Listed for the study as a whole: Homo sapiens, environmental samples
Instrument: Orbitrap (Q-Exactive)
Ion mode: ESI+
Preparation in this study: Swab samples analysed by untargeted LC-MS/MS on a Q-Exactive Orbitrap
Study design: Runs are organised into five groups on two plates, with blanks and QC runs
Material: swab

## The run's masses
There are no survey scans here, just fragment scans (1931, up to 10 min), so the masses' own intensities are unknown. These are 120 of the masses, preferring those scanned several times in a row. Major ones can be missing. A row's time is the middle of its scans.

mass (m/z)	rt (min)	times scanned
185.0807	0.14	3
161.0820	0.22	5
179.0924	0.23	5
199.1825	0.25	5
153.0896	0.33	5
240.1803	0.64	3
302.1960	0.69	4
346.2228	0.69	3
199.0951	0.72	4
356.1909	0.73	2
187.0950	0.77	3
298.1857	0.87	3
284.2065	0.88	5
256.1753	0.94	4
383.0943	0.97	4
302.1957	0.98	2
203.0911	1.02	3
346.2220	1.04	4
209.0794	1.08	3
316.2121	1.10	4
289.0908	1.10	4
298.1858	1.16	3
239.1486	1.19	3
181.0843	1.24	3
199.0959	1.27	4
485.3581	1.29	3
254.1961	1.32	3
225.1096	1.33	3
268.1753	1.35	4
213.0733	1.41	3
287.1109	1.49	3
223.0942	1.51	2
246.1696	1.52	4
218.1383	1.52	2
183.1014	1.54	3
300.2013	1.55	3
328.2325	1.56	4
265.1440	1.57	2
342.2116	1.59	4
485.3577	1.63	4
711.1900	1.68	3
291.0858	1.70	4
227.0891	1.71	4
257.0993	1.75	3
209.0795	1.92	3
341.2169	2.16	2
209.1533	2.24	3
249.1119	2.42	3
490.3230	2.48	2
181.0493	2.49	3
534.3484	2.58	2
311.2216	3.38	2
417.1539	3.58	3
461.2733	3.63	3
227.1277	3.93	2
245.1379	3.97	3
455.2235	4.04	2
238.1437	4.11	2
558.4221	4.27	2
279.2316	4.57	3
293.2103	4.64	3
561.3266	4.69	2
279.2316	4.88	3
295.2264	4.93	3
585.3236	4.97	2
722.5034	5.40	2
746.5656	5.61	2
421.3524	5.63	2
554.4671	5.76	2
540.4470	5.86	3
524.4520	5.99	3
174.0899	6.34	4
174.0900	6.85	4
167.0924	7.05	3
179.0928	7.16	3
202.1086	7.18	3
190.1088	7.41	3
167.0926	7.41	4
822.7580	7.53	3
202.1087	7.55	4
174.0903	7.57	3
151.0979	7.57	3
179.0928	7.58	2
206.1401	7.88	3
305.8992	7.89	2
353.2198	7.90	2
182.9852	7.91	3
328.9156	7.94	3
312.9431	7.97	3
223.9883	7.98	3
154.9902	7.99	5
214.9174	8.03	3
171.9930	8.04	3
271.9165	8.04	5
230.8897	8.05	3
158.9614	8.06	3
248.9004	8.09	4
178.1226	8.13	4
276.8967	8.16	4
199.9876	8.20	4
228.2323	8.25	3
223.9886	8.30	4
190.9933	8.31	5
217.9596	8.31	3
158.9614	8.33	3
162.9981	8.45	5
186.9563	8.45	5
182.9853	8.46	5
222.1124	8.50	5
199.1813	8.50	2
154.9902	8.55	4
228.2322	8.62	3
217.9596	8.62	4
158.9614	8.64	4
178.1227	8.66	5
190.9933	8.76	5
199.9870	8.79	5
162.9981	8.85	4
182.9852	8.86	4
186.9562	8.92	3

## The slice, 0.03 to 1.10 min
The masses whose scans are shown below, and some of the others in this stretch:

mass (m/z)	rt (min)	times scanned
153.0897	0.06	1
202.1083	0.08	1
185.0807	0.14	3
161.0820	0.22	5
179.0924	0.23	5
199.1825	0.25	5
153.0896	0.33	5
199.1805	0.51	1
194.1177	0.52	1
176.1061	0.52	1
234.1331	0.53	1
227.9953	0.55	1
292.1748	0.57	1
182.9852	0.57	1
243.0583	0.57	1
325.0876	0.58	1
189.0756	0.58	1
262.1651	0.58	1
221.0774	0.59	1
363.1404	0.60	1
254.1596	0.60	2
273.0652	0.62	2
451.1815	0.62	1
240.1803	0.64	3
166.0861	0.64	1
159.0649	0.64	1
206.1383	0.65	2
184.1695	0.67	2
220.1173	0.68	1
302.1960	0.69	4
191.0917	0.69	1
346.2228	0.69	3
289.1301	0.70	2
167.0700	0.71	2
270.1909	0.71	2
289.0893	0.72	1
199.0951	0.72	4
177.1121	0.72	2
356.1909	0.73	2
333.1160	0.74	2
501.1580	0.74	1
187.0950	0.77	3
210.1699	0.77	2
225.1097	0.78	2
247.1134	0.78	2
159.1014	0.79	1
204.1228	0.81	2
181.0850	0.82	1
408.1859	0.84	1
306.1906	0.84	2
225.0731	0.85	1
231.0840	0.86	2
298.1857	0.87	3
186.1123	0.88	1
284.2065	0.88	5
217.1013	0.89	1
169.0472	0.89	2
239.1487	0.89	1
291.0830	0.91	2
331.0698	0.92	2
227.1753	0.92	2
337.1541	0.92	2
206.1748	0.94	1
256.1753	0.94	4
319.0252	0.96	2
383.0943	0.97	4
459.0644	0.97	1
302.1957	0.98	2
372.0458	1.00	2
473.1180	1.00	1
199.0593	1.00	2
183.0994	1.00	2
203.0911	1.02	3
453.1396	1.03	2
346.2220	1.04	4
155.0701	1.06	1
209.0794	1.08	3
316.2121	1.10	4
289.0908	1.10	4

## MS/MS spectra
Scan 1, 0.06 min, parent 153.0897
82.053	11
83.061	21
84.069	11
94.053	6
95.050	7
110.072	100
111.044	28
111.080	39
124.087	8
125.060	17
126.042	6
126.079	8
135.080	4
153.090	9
Ion formula probably C9H13O2+.

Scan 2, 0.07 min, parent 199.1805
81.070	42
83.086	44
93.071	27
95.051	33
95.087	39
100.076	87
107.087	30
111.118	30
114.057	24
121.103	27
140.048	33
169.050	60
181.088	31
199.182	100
The ion is C11H23N2O+. Another ion of the same compound would help confirm this.

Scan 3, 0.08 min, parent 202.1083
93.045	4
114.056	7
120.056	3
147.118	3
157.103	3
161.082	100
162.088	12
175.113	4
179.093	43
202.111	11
The ion is C10H12N5+. This scan alone may not settle the call.
Peaks:
  202.111 = precursor
  161.082 = C8H9N4+ (loss of C2H3N)

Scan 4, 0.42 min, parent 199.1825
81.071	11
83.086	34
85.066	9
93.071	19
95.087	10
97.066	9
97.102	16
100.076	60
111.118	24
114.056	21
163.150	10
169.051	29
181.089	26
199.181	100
Low-mass fragments fit 100.076 C5H10NO+, 83.086 C6H11+.

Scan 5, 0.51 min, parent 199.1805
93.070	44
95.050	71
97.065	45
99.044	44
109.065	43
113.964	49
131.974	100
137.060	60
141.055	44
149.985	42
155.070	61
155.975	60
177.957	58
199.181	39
Likely inorganic or metal-containing ion. This scan alone may not settle the call.

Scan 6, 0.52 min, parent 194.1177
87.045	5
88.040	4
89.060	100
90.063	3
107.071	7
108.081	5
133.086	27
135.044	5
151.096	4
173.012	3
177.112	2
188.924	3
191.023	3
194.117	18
Ion formula probably C11H16NO2+.
Peaks:
  194.117 = precursor
  135.044 = C8H7O2+ (loss of C3H9N)
  108.081 = C7H10N+ (loss of C4H6O2)
  88.040 = C3H6NO2+
  87.045 = C4H7O2+

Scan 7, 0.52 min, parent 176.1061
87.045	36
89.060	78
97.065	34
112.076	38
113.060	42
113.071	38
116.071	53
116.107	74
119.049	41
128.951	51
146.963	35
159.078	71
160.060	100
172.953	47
Ion formula probably C11H14NO+. This scan alone may not settle the call. Much of the strong signal is not assigned to this ion.

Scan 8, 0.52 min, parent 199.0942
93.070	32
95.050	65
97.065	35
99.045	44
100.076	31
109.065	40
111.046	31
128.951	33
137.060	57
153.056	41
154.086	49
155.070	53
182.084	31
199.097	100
Ion formula probably C10H15O4+.

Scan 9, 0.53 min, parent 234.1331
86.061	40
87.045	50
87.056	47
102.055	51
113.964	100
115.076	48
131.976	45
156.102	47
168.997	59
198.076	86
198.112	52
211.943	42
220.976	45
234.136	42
Ion formula probably C10H20NO5+. Much of the strong signal is not assigned to this ion.

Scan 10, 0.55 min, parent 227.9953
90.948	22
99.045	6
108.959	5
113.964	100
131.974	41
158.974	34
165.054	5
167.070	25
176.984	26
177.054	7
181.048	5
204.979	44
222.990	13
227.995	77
Reads as iron adduct ion (FeC7H10NO4+).

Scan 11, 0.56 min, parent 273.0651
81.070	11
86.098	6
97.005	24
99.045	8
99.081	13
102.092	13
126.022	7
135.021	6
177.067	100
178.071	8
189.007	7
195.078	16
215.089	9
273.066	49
Low-mass fragments fit 102.092 C5H12NO+, 99.081 C6H11O+, 99.045 C5H7O2+, 81.070 C6H9+.

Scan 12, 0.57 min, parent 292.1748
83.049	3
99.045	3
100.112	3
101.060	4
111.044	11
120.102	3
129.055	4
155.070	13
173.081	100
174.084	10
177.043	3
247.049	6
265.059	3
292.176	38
The ion is C13H26NO6+.
Peaks:
  292.176 = precursor
  173.081 = C8H13O4+
  155.070 = C8H11O3+
  129.055 = C6H9O3+
  111.044 = C6H7O2+
  101.060 = C5H9O2+

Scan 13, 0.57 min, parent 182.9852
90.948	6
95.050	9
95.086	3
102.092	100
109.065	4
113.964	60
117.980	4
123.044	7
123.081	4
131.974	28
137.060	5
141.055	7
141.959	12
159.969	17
Reads as iron adduct ion (FeC5H7N2O2+).

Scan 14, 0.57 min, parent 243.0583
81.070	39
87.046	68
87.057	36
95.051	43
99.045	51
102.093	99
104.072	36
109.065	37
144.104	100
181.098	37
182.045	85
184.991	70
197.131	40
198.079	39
No confident match or formula.

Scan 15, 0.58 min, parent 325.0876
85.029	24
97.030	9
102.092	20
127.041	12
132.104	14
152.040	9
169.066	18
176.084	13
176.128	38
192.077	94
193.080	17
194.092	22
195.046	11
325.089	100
Low-mass fragments fit 102.092 C5H12NO+, 85.029 C4H5O2+.

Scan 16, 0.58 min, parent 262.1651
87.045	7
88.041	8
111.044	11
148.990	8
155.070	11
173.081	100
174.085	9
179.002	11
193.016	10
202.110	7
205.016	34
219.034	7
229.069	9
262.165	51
Ion formula probably C12H24NO5+.
Peaks:
  262.165 = precursor
  173.081 = C8H13O4+ (loss of C4H11NO)
  111.044 = C6H7O2+

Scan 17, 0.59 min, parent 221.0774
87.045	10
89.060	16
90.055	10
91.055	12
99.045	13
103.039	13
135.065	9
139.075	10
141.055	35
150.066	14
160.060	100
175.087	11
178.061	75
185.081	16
Low-mass fragments fit 103.039 C4H7O3+, 99.045 C5H7O2+, 91.055 C7H7+, 90.055 C3H8NO2+, 89.060 C4H9O2+, 87.045 C4H7O2+.

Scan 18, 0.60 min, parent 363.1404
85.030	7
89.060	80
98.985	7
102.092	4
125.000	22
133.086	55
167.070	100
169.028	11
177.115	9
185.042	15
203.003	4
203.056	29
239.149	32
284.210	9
C12H28O10P+; most likely C12H27O10P as [M+H]+. No structure assigned. Class: Organic phosphoric acids and derivatives.
Ranked candidates for C12H27O10P [M+H]+:
  hexaethylene glycol monophosphate, O=P(O)(O)OCCOCCOCCOCCOCCOCCO: 0.45
  bis[2-[2-(2-hydroxyethoxy)ethoxy]ethyl] hydrogen phosphate, O=P(O)(OCCOCCOCCO)OCCOCCOCCO: 0.04
  not listed: 0.51
Peaks:
  239.149 = C10H23O6+
  167.070 = C9H11O3+
  125.000 = C2H6O4P+
  98.985 = H4O4P+
  89.060 = C4H9O2+

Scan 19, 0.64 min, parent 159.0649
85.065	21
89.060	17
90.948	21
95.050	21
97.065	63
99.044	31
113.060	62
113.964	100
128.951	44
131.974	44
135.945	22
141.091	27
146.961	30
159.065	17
C7H11O4+; most likely C7H10O4 as [M+H]+. No structure assigned. Much of the strong signal is not assigned to this ion.

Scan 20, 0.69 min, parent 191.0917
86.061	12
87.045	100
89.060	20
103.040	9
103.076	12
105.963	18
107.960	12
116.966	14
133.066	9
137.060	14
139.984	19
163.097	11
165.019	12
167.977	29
The ion is C8H15O5+.
Peaks:
  163.097 = C7H15O4+ (loss of CO)
  137.060 = C8H9O2+ (loss of 3 H2O)
  103.076 = C5H11O2+ (loss of C3H4O3)
  89.060 = C4H9O2+
  87.045 = C4H7O2+

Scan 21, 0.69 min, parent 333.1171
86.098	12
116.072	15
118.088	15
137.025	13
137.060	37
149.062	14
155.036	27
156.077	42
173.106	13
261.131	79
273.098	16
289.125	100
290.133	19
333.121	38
Low-mass fragments fit 156.077 C6H10N3O2+.

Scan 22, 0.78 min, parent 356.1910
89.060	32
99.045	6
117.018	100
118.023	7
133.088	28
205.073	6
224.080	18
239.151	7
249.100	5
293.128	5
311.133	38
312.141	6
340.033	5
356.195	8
Low-mass fragments fit 117.018 C4H5O4+, 89.060 C4H9O2+.

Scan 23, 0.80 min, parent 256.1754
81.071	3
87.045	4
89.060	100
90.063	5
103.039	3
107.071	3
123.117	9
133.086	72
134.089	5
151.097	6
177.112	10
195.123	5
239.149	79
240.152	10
[M+NH4]+ of C10H22O6, probably pentaethylene glycol, OCCOCCOCCOCCOCCO. Class: Organooxygen compounds.
Ranked candidates for C10H22O6 [M+NH4]+:
  pentaethylene glycol, OCCOCCOCCOCCOCCO: 0.90
  not listed: 0.10
Peaks:
  239.149 = C10H23O6+ (loss of NH3)
  195.123 = C8H19O5+ (*OCCOCCOCCOCCO)
  177.112 = C8H17O4+ (*CCOCCOCCOCCO)
  151.097 = C6H15O4+ (*OCCOCCOCCO)
  123.117 = C9H15+
  89.060 = C4H9O2+ (*CCOCCO)
  87.045 = C4H7O2+

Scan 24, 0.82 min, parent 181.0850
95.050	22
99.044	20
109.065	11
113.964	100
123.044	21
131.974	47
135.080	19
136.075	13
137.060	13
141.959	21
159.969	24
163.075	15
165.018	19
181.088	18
Ion formula probably C10H13O3+. Much of the strong signal is not assigned to this ion.

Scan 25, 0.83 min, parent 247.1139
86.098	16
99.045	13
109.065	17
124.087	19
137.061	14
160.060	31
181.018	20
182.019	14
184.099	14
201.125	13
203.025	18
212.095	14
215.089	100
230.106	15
Losses from the precursor: CH4O to 215.089. Low-mass fragments fit 109.065 C7H9O+.

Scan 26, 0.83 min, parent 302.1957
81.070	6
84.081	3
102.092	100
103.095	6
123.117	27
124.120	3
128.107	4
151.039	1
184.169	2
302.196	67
[M+H]+ of C15H27NO5; best candidate, uncertain: CC1(C)CC(OC(=O)CCC(=O)O)CC(C)(C)N1CCO.
Ranked candidates for C15H27NO5 [M+H]+:
  CC1(C)CC(OC(=O)CCC(=O)O)CC(C)(C)N1CCO: 0.66
  CC1(C)CC(O)CC(C)(C)N1CCOC(=O)CCC(=O)O: 0.05
  CCON1C(C)(C)CC(OC(=O)CCC(=O)O)CC1(C)C: 0.04
  CC(O)N1C(C)(C)CC(OC(=O)CCC(=O)O)CC1(C)C: 0.03
  not listed: 0.22
Peaks:
  302.196 = precursor
  123.117 = C9H15+
  102.092 = C5H12NO+
  81.070 = C6H9+

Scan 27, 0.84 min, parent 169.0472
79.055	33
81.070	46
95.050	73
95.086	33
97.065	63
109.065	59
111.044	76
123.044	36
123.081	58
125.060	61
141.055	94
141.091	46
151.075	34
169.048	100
Ion formula probably C6H10NaO4+. This scan alone may not settle the call.

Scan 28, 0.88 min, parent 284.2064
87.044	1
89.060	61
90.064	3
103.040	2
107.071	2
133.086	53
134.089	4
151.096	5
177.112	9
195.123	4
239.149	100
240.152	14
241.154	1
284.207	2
[M+NH4]+ of C12H26O6; best candidate, uncertain: 3,6,9,12,15-Pentaoxaheptadecan-1-ol, CCOCCOCCOCCOCCOCCO.
Ranked candidates for C12H26O6 [M+NH4]+:
  3,6,9,12,15-Pentaoxaheptadecan-1-ol, CCOCCOCCOCCOCCOCCO: 0.55
  not listed: 0.45
Peaks:
  284.207 = precursor
  239.149 = C10H23O6+ (loss of C2H7N)
  195.123 = C8H19O5+ (loss of C4H11NO)
  151.096 = C6H15O4+
  89.060 = C4H9O2+

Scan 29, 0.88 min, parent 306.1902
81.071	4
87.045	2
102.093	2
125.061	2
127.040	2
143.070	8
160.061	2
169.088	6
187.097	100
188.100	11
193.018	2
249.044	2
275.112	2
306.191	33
Ion formula probably C12H29NNaO6+. Another ion of the same compound would help confirm this.
Peaks:
  306.191 = precursor
  187.097 = C9H15O4+
  143.070 = C7H11O3+

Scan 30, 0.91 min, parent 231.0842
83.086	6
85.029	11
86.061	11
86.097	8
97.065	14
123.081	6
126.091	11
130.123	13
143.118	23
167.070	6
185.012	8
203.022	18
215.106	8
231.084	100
Low-mass fragments fit 126.091 C7H12NO+, 86.061 C4H8NO+.

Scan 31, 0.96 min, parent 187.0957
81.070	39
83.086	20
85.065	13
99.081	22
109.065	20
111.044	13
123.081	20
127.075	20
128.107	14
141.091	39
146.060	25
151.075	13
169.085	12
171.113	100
C9H15O4+; most likely C9H14O4 as [M+H]+. No structure assigned. This scan alone may not settle the call.
Peaks:
  169.085 = C9H13O3+ (loss of H2O)
  151.075 = C9H11O2+ (loss of 2 H2O)
  141.091 = C8H13O2+ (loss of CH2O2)
  127.075 = C7H11O2+ (loss of C2H4O2)
  123.081 = C8H11O+ (loss of CH2O2 + H2O)
  111.044 = C6H7O2+ (loss of C3H8O2)
  109.065 = C7H9O+ (loss of C2H6O3)
  99.081 = C6H11O+ (loss of C3H4O3)
  85.065 = C5H9O+
  83.086 = C6H11+
  81.070 = C6H9+

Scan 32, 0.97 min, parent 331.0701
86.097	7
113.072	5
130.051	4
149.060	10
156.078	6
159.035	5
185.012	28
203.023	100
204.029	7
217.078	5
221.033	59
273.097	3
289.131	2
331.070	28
Losses from the precursor: C6H10O4 to 185.012. Low-mass fragments fit 86.097 C5H12N+.

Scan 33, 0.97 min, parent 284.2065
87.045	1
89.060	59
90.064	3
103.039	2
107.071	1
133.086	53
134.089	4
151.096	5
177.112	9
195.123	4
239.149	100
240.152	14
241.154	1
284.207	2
[M+NH4]+ of C12H26O6; best candidate, uncertain: 3,6,9,12,15-Pentaoxaheptadecan-1-ol, CCOCCOCCOCCOCCOCCO. Class: Organooxygen compounds.
Ranked candidates for C12H26O6 [M+NH4]+:
  3,6,9,12,15-Pentaoxaheptadecan-1-ol, CCOCCOCCOCCOCCOCCO: 0.55
  not listed: 0.45
Peaks:
  284.207 = precursor
  239.149 = C10H23O6+ (loss of C2H7N)
  195.123 = C8H19O5+ (loss of C4H11NO)
  151.096 = C6H15O4+
  89.060 = C4H9O2+

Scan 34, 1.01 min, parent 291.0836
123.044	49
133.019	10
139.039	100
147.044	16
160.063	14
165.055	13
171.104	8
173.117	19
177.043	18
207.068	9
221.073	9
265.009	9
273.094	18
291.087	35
Low-mass fragments fit 139.039 C7H7O3+, 123.044 C7H7O2+.

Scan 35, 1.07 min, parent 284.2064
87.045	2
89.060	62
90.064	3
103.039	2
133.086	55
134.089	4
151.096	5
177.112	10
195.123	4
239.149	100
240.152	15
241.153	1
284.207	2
[M+NH4]+ of C12H26O6; best candidate, uncertain: 3,6,9,12,15-Pentaoxaheptadecan-1-ol, CCOCCOCCOCCOCCOCCO. Class: Organooxygen compounds.
Ranked candidates for C12H26O6 [M+NH4]+:
  3,6,9,12,15-Pentaoxaheptadecan-1-ol, CCOCCOCCOCCOCCOCCO: 0.55
  not listed: 0.45
Peaks:
  284.207 = precursor
  239.149 = C10H23O6+ (loss of C2H7N)
  151.096 = C6H15O4+
  89.060 = C4H9O2+

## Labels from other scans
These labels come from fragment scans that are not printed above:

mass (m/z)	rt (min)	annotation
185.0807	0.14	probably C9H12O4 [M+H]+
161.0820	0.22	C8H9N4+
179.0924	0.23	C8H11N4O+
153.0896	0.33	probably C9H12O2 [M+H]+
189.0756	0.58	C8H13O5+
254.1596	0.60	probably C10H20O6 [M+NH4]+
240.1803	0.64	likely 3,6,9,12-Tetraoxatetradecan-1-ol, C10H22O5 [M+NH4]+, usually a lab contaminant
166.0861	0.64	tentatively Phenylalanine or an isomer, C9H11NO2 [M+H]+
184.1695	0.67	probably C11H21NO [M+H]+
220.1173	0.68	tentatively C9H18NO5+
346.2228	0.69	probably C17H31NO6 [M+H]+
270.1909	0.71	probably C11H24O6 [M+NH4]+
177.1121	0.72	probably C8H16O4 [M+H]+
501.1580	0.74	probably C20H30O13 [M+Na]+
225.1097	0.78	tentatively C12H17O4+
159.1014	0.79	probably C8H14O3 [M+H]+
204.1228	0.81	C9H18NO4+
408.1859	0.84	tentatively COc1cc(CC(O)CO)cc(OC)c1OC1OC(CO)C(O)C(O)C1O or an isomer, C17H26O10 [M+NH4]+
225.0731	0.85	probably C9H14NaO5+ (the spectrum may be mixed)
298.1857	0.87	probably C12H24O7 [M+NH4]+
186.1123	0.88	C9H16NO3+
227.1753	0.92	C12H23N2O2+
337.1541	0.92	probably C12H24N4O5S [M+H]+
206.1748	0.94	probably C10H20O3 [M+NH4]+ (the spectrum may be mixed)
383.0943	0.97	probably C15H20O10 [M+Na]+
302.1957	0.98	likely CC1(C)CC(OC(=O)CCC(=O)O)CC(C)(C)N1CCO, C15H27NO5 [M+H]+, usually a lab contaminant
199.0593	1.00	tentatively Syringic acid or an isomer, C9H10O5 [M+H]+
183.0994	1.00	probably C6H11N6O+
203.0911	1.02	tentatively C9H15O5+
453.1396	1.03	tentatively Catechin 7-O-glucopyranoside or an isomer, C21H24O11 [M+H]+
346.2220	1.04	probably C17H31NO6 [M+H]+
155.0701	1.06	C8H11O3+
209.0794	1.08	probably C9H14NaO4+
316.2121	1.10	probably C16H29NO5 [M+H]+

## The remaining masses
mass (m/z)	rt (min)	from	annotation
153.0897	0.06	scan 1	tentatively C9H13O2+
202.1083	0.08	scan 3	probably C10H12N5+
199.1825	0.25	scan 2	probably C11H23N2O+
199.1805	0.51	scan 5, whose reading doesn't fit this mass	no label
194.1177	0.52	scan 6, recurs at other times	tentatively C11H16NO2+ (perhaps background, or a peak's tail)
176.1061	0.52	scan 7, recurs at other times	tentatively C11H14NO+ (the spectrum may be mixed) (perhaps background, or a peak's tail)
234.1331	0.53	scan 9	tentatively C10H20NO5+ (the spectrum may be mixed)
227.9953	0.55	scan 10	probably an iron adduct ion
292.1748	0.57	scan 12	C13H26NO6+
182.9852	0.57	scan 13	probably an iron adduct ion
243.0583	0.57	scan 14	no label
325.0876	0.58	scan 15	no label
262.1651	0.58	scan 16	tentatively C12H24NO5+
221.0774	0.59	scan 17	no label
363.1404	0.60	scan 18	probably C12H27O10P [M+H]+
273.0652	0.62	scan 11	no label
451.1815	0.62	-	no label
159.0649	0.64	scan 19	probably C7H10O4 [M+H]+ (the spectrum may be mixed)
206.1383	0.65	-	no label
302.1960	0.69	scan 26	tentatively CC1(C)CC(OC(=O)CCC(=O)O)CC(C)(C)N1CCO, C15H27NO5 [M+H]+, usually a lab contaminant
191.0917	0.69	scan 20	C8H15O5+
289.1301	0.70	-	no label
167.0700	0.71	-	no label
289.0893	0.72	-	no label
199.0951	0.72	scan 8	tentatively C10H15O4+
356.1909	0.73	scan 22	no label
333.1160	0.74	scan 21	no label
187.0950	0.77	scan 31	probably C9H14O4 [M+H]+
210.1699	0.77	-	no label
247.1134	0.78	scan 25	no label
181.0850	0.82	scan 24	tentatively C10H13O3+ (the spectrum may be mixed)
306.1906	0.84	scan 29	tentatively C12H29NNaO6+
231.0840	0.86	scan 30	no label
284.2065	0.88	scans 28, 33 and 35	tentatively 3,6,9,12,15-Pentaoxaheptadecan-1-ol, C12H26O6 [M+NH4]+, usually a lab contaminant
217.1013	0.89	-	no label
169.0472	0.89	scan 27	tentatively C6H10NaO4+
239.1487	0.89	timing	probably [M+H]+ of the molecule that gives 256.1753 (likely pentaethylene glycol), usually a lab contaminant
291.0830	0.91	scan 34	no label
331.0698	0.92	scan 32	no label
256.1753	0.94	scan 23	likely pentaethylene glycol, C10H22O6 [M+NH4]+, usually a lab contaminant
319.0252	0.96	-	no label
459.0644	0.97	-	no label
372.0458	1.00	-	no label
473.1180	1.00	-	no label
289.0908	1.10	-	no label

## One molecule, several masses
- At 0.94 min, 2 masses probably come from one molecule, likely pentaethylene glycol (C10H22O6), usually a lab contaminant: 256.1753 [M+NH4]+ and 239.1487 [M+H]+.